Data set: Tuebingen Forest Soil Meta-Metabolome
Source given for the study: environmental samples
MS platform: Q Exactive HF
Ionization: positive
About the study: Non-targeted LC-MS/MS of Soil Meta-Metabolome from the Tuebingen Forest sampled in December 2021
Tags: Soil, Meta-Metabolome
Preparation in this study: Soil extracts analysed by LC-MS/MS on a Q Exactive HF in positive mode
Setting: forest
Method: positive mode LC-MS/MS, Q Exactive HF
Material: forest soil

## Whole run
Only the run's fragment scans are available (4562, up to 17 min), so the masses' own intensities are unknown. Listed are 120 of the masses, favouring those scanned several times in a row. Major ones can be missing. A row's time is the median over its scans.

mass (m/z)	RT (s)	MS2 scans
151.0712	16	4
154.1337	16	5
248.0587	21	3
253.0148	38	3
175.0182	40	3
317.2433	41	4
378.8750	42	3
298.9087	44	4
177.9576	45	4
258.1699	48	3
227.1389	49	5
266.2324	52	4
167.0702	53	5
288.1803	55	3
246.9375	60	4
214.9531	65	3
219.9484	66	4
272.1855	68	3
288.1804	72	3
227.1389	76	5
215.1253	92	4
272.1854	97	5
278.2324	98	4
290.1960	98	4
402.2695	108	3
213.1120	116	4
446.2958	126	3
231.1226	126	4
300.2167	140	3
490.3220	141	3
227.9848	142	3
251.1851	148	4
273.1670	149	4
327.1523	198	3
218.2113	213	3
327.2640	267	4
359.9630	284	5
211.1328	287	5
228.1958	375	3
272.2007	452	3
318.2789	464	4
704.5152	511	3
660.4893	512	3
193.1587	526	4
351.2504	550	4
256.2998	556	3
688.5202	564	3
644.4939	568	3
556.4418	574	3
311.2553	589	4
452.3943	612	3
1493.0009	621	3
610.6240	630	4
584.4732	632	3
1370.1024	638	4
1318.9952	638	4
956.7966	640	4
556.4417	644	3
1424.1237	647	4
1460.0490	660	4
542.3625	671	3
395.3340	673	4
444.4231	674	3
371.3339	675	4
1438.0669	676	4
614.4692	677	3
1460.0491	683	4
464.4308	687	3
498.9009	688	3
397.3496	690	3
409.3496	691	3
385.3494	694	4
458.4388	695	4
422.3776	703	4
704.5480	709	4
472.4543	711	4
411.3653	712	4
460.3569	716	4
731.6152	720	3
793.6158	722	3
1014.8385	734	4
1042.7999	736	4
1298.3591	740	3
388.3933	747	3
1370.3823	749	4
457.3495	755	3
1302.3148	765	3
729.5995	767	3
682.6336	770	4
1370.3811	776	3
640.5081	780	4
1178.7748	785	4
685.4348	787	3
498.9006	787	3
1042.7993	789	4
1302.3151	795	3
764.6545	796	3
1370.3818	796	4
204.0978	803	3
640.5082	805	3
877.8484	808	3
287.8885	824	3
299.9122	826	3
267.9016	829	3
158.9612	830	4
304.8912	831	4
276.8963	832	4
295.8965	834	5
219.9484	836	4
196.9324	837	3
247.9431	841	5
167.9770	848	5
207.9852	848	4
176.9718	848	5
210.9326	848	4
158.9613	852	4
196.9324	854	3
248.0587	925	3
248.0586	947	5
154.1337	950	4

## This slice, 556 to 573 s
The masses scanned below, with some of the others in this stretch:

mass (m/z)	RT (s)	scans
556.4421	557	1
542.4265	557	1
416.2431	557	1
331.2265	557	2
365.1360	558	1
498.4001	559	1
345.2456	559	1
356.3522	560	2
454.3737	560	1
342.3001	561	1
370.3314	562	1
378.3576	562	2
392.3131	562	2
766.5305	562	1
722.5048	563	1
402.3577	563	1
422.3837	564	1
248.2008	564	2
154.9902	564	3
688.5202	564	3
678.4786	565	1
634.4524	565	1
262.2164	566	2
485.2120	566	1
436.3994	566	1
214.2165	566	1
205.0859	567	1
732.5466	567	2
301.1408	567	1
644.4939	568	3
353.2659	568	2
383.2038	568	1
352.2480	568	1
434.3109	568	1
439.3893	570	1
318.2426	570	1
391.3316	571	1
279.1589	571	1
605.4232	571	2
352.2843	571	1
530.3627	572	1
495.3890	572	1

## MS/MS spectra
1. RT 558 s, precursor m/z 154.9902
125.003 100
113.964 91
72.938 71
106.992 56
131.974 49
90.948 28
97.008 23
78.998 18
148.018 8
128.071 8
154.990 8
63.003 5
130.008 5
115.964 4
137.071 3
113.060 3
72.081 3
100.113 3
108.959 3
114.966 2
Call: Likely iron adduct ion: FeC4H7N2O+.

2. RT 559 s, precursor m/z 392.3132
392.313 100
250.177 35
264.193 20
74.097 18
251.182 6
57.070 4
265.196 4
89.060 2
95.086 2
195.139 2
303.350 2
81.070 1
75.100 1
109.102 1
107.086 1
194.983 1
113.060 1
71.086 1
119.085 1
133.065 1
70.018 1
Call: Ion formula C22H43NNaO3+; adduct and structure open. This ion alone may not settle the call.

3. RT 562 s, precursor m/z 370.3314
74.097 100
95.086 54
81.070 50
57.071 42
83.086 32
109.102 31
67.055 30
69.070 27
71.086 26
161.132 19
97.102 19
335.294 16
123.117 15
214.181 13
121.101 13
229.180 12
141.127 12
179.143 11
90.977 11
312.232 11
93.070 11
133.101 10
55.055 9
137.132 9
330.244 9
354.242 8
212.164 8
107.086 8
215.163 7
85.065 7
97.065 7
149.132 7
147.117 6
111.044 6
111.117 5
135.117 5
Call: C22H44NO3+; most likely C22H43NO3 as [M+H]+. No structure assigned.
Peak formulas, by exact mass:
m/z 55.055 C4H7+
m/z 57.071 C4H9+
m/z 67.055 C5H7+
m/z 69.070 C5H9+
m/z 71.086 C5H11+
m/z 74.097 C4H12N+
m/z 81.070 C6H9+
m/z 83.086 C6H11+
m/z 85.065 C5H9O+
m/z 93.070 C7H9+
m/z 95.086 C7H11+
m/z 97.065 C6H9O+
m/z 97.102 C7H13+
m/z 107.086 C8H11+
m/z 109.102 C8H13+
m/z 111.044 C6H7O2+
m/z 111.117 C8H15+
m/z 121.101 C9H13+
m/z 123.117 C9H15+
m/z 133.101 C10H13+
m/z 135.117 C10H15+
m/z 137.132 C10H17+
m/z 141.127 C9H17O+
m/z 147.117 C11H15+
m/z 149.132 C11H17+
m/z 161.132 C12H17+
m/z 179.143 C12H19O+
m/z 212.164 C12H22NO2+ (C10H22O lost)
m/z 214.181 C12H24NO2+ (C10H20O lost)
m/z 229.180 C13H25O3+ (C9H19N lost)

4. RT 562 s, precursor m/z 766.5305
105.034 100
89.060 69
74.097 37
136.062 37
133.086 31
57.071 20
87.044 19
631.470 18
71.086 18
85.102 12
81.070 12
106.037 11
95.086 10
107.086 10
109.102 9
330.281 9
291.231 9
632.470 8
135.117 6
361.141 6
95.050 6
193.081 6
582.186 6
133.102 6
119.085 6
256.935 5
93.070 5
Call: Ion formula C39H76NO13+; adduct and structure open. Likely class: Phenol ethers. A better scan would help confirm this.
Peak formulas, by exact mass:
m/z 57.071 C4H9+
m/z 71.086 C5H11+
m/z 81.070 C6H9+
m/z 85.102 C6H13+
m/z 87.044 C4H7O2+
m/z 89.060 C4H9O2+
m/z 93.070 C7H9+
m/z 95.050 C6H7O+
m/z 95.086 C7H11+
m/z 105.034 C7H5O+
m/z 107.086 C8H11+
m/z 109.102 C8H13+
m/z 133.086 C6H13O3+
m/z 133.102 C10H13+
m/z 135.117 C10H15+

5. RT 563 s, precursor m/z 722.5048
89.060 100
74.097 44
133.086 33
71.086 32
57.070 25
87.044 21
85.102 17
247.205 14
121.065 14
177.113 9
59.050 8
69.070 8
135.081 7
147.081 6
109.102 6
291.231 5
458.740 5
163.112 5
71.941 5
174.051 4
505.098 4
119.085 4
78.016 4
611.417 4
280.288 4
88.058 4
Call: Ion formula C37H72NO12+; adduct and structure open. Likely class: Phenol ethers.
Peak formulas, by exact mass:
m/z 57.070 C4H9+
m/z 59.050 C3H7O+
m/z 69.070 C5H9+
m/z 71.086 C5H11+
m/z 85.102 C6H13+
m/z 87.044 C4H7O2+
m/z 89.060 C4H9O2+
m/z 109.102 C8H13+
m/z 119.085 C9H11+
m/z 121.065 C8H9O+
m/z 133.086 C6H13O3+
m/z 135.081 C9H11O+
m/z 147.081 C10H11O+
m/z 163.112 C11H15O+
m/z 177.113 C8H17O4+
m/z 611.417 C34H59O9+

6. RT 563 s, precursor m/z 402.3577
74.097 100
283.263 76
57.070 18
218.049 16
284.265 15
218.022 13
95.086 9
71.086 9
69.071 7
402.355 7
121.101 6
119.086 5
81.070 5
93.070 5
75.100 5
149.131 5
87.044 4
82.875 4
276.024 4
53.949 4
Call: Tentative composition C23H48NO4+.

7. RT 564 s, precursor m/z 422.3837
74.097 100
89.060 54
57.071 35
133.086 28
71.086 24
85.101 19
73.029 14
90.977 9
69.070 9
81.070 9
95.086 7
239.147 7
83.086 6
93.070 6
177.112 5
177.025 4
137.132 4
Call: Tentative composition C23H52NO5+. This spectrum alone may not be enough to confirm it.
Peak formulas, by exact mass:
m/z 57.071 C4H9+
m/z 69.070 C5H9+
m/z 71.086 C5H11+
m/z 73.029 C3H5O2+
m/z 81.070 C6H9+
m/z 83.086 C6H11+
m/z 85.101 C6H13+
m/z 93.070 C7H9+
m/z 95.086 C7H11+
m/z 137.132 C10H17+

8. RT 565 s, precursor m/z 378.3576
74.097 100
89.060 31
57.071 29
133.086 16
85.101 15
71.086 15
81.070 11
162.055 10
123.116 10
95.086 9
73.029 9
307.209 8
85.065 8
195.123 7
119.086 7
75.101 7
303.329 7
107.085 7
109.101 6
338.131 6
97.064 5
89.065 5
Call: Tentative composition C21H48NO4+. This spectrum alone may not be enough to confirm it.
Peak formulas, by exact mass:
m/z 57.071 C4H9+
m/z 71.086 C5H11+
m/z 73.029 C3H5O2+
m/z 81.070 C6H9+
m/z 85.065 C5H9O+
m/z 85.101 C6H13+
m/z 95.086 C7H11+
m/z 97.064 C6H9O+
m/z 107.085 C8H11+
m/z 109.101 C8H13+
m/z 119.086 C9H11+
m/z 123.116 C9H15+

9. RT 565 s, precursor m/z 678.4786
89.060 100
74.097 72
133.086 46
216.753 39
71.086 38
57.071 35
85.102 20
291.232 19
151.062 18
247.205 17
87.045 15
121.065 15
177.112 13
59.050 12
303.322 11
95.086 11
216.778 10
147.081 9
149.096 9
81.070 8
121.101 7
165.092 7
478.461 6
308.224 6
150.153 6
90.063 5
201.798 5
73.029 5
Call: Ion formula C35H68NO11+; adduct and structure open. Likely class: Phenol ethers.
Peak formulas, by exact mass:
m/z 57.071 C4H9+
m/z 59.050 C3H7O+
m/z 71.086 C5H11+
m/z 73.029 C3H5O2+
m/z 81.070 C6H9+
m/z 85.102 C6H13+
m/z 87.045 C4H7O2+
m/z 89.060 C4H9O2+
m/z 95.086 C7H11+
m/z 121.065 C8H9O+
m/z 121.101 C9H13+
m/z 133.086 C6H13O3+
m/z 147.081 C10H11O+
m/z 149.096 C10H13O+
m/z 151.062 C5H11O5+
m/z 165.092 C10H13O2+
m/z 177.112 C8H17O4+
m/z 247.205 C17H27O+
m/z 291.232 C19H31O2+
m/z 308.224 C18H30NO3+

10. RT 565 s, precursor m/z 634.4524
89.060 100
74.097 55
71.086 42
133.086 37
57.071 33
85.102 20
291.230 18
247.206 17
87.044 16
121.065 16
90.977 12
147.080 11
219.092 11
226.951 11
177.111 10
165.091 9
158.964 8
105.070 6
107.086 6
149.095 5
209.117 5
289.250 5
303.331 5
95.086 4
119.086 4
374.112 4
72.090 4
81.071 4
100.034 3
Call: Ion formula C33H64NO10+; adduct and structure open.
Peak formulas, by exact mass:
m/z 57.071 C4H9+
m/z 71.086 C5H11+
m/z 85.102 C6H13+
m/z 87.044 C4H7O2+
m/z 89.060 C4H9O2+
m/z 95.086 C7H11+
m/z 105.070 C8H9+
m/z 107.086 C8H11+
m/z 119.086 C9H11+
m/z 121.065 C8H9O+
m/z 133.086 C6H13O3+
m/z 165.091 C10H13O2+
m/z 247.206 C17H27O+

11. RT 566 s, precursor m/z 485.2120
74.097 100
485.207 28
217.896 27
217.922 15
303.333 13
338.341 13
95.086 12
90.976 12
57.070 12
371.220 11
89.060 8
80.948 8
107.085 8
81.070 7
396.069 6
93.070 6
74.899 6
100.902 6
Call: Ranked ion formulas (unconfirmed): C22H33N2O10+, score 0.14. Fragments with one fitting formula: 107.085 C8H11+, 95.086 C7H11+, 93.070 C7H9+, 89.060 C4H9O2+, 81.070 C6H9+, 74.097 C4H12N+, 57.070 C4H9+.

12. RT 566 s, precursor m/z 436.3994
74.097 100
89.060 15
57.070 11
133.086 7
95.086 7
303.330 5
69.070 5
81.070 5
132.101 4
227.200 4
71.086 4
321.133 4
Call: Tentative composition C24H54NO5+. A better scan would help confirm this.
Peak formulas, by exact mass:
m/z 57.070 C4H9+
m/z 69.070 C5H9+
m/z 81.070 C6H9+
m/z 95.086 C7H11+

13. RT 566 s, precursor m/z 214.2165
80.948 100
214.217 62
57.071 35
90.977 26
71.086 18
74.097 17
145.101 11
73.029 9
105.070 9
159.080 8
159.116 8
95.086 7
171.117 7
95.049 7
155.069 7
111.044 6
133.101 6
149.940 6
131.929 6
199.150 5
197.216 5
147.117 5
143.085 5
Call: Tentative composition C13H28NO+. This spectrum alone may not be enough to confirm it. Some main peaks are unassigned, so the spectrum may be mixed.

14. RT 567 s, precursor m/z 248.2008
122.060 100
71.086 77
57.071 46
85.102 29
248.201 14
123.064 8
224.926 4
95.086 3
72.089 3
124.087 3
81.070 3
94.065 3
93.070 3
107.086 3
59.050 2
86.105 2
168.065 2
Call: C16H26NO+; most likely C16H25NO as [M+H]+. No structure assigned.
Peak formulas, by exact mass:
m/z 57.071 C4H9+ (C12H17NO lost)
m/z 71.086 C5H11+ (C11H15NO lost)
m/z 85.102 C6H13+ (C10H13NO lost)
m/z 122.060 C7H8NO+ (C9H18 lost)
m/z 248.201 C16H26NO+ (precursor)

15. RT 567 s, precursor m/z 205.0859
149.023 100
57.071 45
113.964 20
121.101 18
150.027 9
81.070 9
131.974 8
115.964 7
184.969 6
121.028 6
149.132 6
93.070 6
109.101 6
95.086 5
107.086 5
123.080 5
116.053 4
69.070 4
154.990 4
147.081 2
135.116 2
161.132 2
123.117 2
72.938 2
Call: [M+H-H2O]+ of C12H14O4; best candidate, uncertain: Monobutyl phthalate, CCCCOC(=O)c1ccccc1C(=O)O. Likely class: Benzene and substituted derivatives.
Peak formulas, by exact mass:
m/z 57.071 C4H9+ (C8H4O3 lost)
m/z 81.070 C6H9+ (C6H4O3 lost)
m/z 93.070 C7H9+ (C5H4O3 lost)
m/z 107.086 C8H11+ (C4H2O3 lost)
m/z 121.028 C7H5O2+ (C5H8O lost)
m/z 121.101 C9H13+ (C3O3 lost)
m/z 123.080 C8H11O+ (C4H2O2 lost)
m/z 149.023 C8H5O3+ (C4H8 lost)
Ranked candidates for C12H14O4 [M+H-H2O]+:
Monobutyl phthalate, CCCCOC(=O)c1ccccc1C(=O)O (54%)
not listed (46%)

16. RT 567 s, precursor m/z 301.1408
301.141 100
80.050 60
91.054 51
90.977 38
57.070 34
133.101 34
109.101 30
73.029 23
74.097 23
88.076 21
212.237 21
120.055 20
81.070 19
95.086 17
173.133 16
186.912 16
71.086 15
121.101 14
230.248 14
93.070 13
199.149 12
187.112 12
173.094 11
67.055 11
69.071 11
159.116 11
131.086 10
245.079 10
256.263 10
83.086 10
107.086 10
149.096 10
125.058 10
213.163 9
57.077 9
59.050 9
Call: C16H22NaO4+; most likely C16H22O4 as [M+Na]+. No structure assigned. A better scan would help confirm this.
Peak formulas, by exact mass:
m/z 57.070 C4H9+
m/z 59.050 C3H7O+
m/z 67.055 C5H7+
m/z 69.071 C5H9+
m/z 71.086 C5H11+
m/z 73.029 C3H5O2+
m/z 81.070 C6H9+
m/z 83.086 C6H11+
m/z 91.054 C7H7+
m/z 93.070 C7H9+
m/z 95.086 C7H11+
m/z 107.086 C8H11+ (C8H11NaO4 lost)
m/z 109.101 C8H13+ (C8H9NaO4 lost)
m/z 121.101 C9H13+ (C7H9NaO4 lost)
m/z 125.058 C5H10NaO2+ (C11H12O2 lost)
m/z 131.086 C10H11+ (C6H11NaO4 lost)
m/z 133.101 C10H13+ (C6H9NaO4 lost)
m/z 149.096 C10H13O+ (C6H9NaO3 lost)
m/z 173.094 C10H14NaO+ (C6H8O3 lost)
m/z 173.133 C13H17+ (C3H5NaO4 lost)
m/z 187.112 C13H15O+ (C3H7NaO3 lost)
m/z 199.149 C15H19+ (CH3NaO4 lost)
m/z 245.079 C12H14NaO4+ (C4H8 lost)
m/z 301.141 C16H22NaO4+ (precursor)

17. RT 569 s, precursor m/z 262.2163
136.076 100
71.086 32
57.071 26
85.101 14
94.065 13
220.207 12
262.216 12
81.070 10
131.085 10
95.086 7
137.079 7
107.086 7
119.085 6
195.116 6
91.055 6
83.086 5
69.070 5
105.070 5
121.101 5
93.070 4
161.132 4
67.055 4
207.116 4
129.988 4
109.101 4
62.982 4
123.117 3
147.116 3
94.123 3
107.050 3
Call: C17H28NO+; most likely C17H27NO as [M+H]+. No structure assigned.
Peak formulas, by exact mass:
m/z 57.071 C4H9+
m/z 69.070 C5H9+ (C12H19NO lost)
m/z 71.086 C5H11+ (C12H17NO lost)
m/z 81.070 C6H9+ (C11H19NO lost)
m/z 83.086 C6H11+ (C11H17NO lost)
m/z 85.101 C6H13+ (C11H15NO lost)
m/z 91.055 C7H7+ (C10H21NO lost)
m/z 93.070 C7H9+ (C10H19NO lost)
m/z 94.065 C6H8N+ (C11H20O lost)
m/z 95.086 C7H11+ (C10H17NO lost)
m/z 105.070 C8H9+ (C9H19NO lost)
m/z 107.086 C8H11+ (C9H17NO lost)
m/z 119.085 C9H11+ (C8H17NO lost)
m/z 121.101 C9H13+ (C8H15NO lost)
m/z 131.085 C10H11+ (C7H17NO lost)
m/z 136.076 C8H10NO+ (C9H18 lost)
m/z 220.207 C15H26N+ (C2H2O lost)
m/z 262.216 C17H28NO+ (precursor)

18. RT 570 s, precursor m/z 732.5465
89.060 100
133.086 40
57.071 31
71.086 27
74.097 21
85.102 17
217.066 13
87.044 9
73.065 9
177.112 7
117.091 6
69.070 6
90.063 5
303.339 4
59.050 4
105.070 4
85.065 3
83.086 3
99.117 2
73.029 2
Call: Ion formula C36H78NO13+; adduct and structure open. Likely class: Organooxygen compounds.
Peak formulas, by exact mass:
m/z 57.071 C4H9+
m/z 69.070 C5H9+
m/z 71.086 C5H11+
m/z 73.065 C4H9O+
m/z 85.102 C6H13+
m/z 87.044 C4H7O2+
m/z 89.060 C4H9O2+
m/z 117.091 C6H13O2+
m/z 133.086 C6H13O3+
m/z 217.066 C16H9O+

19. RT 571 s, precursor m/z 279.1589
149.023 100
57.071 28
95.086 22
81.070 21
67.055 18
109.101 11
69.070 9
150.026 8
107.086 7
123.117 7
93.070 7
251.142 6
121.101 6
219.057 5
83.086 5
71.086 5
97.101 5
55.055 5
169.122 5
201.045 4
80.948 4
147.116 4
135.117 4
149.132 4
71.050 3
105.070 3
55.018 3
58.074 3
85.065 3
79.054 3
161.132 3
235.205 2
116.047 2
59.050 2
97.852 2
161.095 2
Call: Comes out with scan 16, and the two masses fit one molecule, C16H22O4, as [M+Na]+ there and [M+H]+ here. Tentatively Dibutyl phthalate, CCCCOC(=O)c1ccccc1C(=O)OCCCC or a related isomer (C16H22O4, [M+H]+). Likely class: Benzene and substituted derivatives.
Peak formulas, by exact mass:
m/z 55.055 C4H7+
m/z 57.071 C4H9+
m/z 67.055 C5H7+
m/z 69.070 C5H9+
m/z 71.086 C5H11+
m/z 81.070 C6H9+ (C10H14O4 lost)
m/z 83.086 C6H11+ (C10H12O4 lost)
m/z 93.070 C7H9+ (C9H14O4 lost)
m/z 95.086 C7H11+ (C9H12O4 lost)
m/z 97.101 C7H13+ (C9H10O4 lost)
m/z 107.086 C8H11+ (C8H12O4 lost)
m/z 109.101 C8H13+ (C8H10O4 lost)
m/z 121.101 C9H13+ (C7H10O4 lost)
m/z 123.117 C9H15+ (C7H8O4 lost)
m/z 149.023 C8H5O3+ (C8H18O lost)

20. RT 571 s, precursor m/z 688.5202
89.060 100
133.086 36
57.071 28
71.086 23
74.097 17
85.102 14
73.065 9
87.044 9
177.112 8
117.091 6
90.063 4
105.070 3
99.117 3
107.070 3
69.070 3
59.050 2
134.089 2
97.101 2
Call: Tentatively CCCCCCCCCCCCOCCOCCOCCOCCOCCOCCOCCOCCOCCOCCOCCO or a related isomer (C34H70O12, [M+NH4]+). Likely class: Organooxygen compounds.
Peak formulas, by exact mass:
m/z 57.071 C4H9+
m/z 71.086 C5H11+
m/z 73.065 C4H9O+
m/z 85.102 C6H13+
m/z 87.044 C4H7O2+
m/z 89.060 C4H9O2+
m/z 117.091 C6H13O2+
m/z 133.086 C6H13O3+
m/z 177.112 C8H17O4+

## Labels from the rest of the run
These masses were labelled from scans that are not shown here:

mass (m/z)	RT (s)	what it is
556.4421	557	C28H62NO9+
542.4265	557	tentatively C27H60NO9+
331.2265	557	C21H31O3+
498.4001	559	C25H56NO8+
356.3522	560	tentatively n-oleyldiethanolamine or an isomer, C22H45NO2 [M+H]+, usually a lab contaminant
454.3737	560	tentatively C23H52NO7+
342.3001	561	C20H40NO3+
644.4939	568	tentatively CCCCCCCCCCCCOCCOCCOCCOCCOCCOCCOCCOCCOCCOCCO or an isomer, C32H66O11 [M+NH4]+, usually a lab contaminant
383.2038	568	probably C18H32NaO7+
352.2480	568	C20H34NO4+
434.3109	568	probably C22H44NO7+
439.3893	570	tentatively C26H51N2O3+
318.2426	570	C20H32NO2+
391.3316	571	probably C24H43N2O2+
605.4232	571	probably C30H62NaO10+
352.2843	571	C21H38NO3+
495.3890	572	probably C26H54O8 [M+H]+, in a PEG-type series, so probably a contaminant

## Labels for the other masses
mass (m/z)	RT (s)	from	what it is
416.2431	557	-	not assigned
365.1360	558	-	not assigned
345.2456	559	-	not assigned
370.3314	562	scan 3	probably C22H43NO3 [M+H]+
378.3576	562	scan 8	tentatively C21H48NO4+
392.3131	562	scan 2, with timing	probably [M+Na]+ of the molecule that gives 370.3314 (C22H43NO3)
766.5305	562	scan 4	probably C39H76NO13+
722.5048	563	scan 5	C37H72NO12+
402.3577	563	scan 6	tentatively C23H48NO4+
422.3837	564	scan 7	tentatively C23H52NO5+
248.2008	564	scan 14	probably C16H25NO [M+H]+
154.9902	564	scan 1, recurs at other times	probably an iron adduct ion (perhaps background, or a peak's tail)
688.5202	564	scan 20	tentatively CCCCCCCCCCCCOCCOCCOCCOCCOCCOCCOCCOCCOCCOCCOCCO or an isomer, C34H70O12 [M+NH4]+, usually a lab contaminant
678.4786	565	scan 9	C35H68NO11+
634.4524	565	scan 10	C33H64NO10+
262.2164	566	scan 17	probably C17H27NO [M+H]+
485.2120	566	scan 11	not assigned
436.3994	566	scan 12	tentatively C24H54NO5+
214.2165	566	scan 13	tentatively C13H28NO+ (the spectrum may be mixed)
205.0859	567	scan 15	tentatively Monobutyl phthalate, C12H14O4 [M+H-H2O]+, usually a lab contaminant
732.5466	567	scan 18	C36H78NO13+
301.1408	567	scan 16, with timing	probably [M+Na]+ of the molecule that gives 279.1589 (tentatively Dibutyl phthalate or an isomer), usually a lab contaminant
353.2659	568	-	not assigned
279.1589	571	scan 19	tentatively Dibutyl phthalate or an isomer, C16H22O4 [M+H]+, usually a lab contaminant
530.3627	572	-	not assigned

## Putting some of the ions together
- At 562 s, 2 masses probably come from one molecule, C22H43NO3: 370.3314 [M+H]+ and 392.3131 [M+Na]+.
- At 571 s, 2 masses probably come from one molecule, tentatively Dibutyl phthalate or an isomer (C16H22O4), usually a lab contaminant: 279.1589 [M+H]+ and 301.1408 [M+Na]+.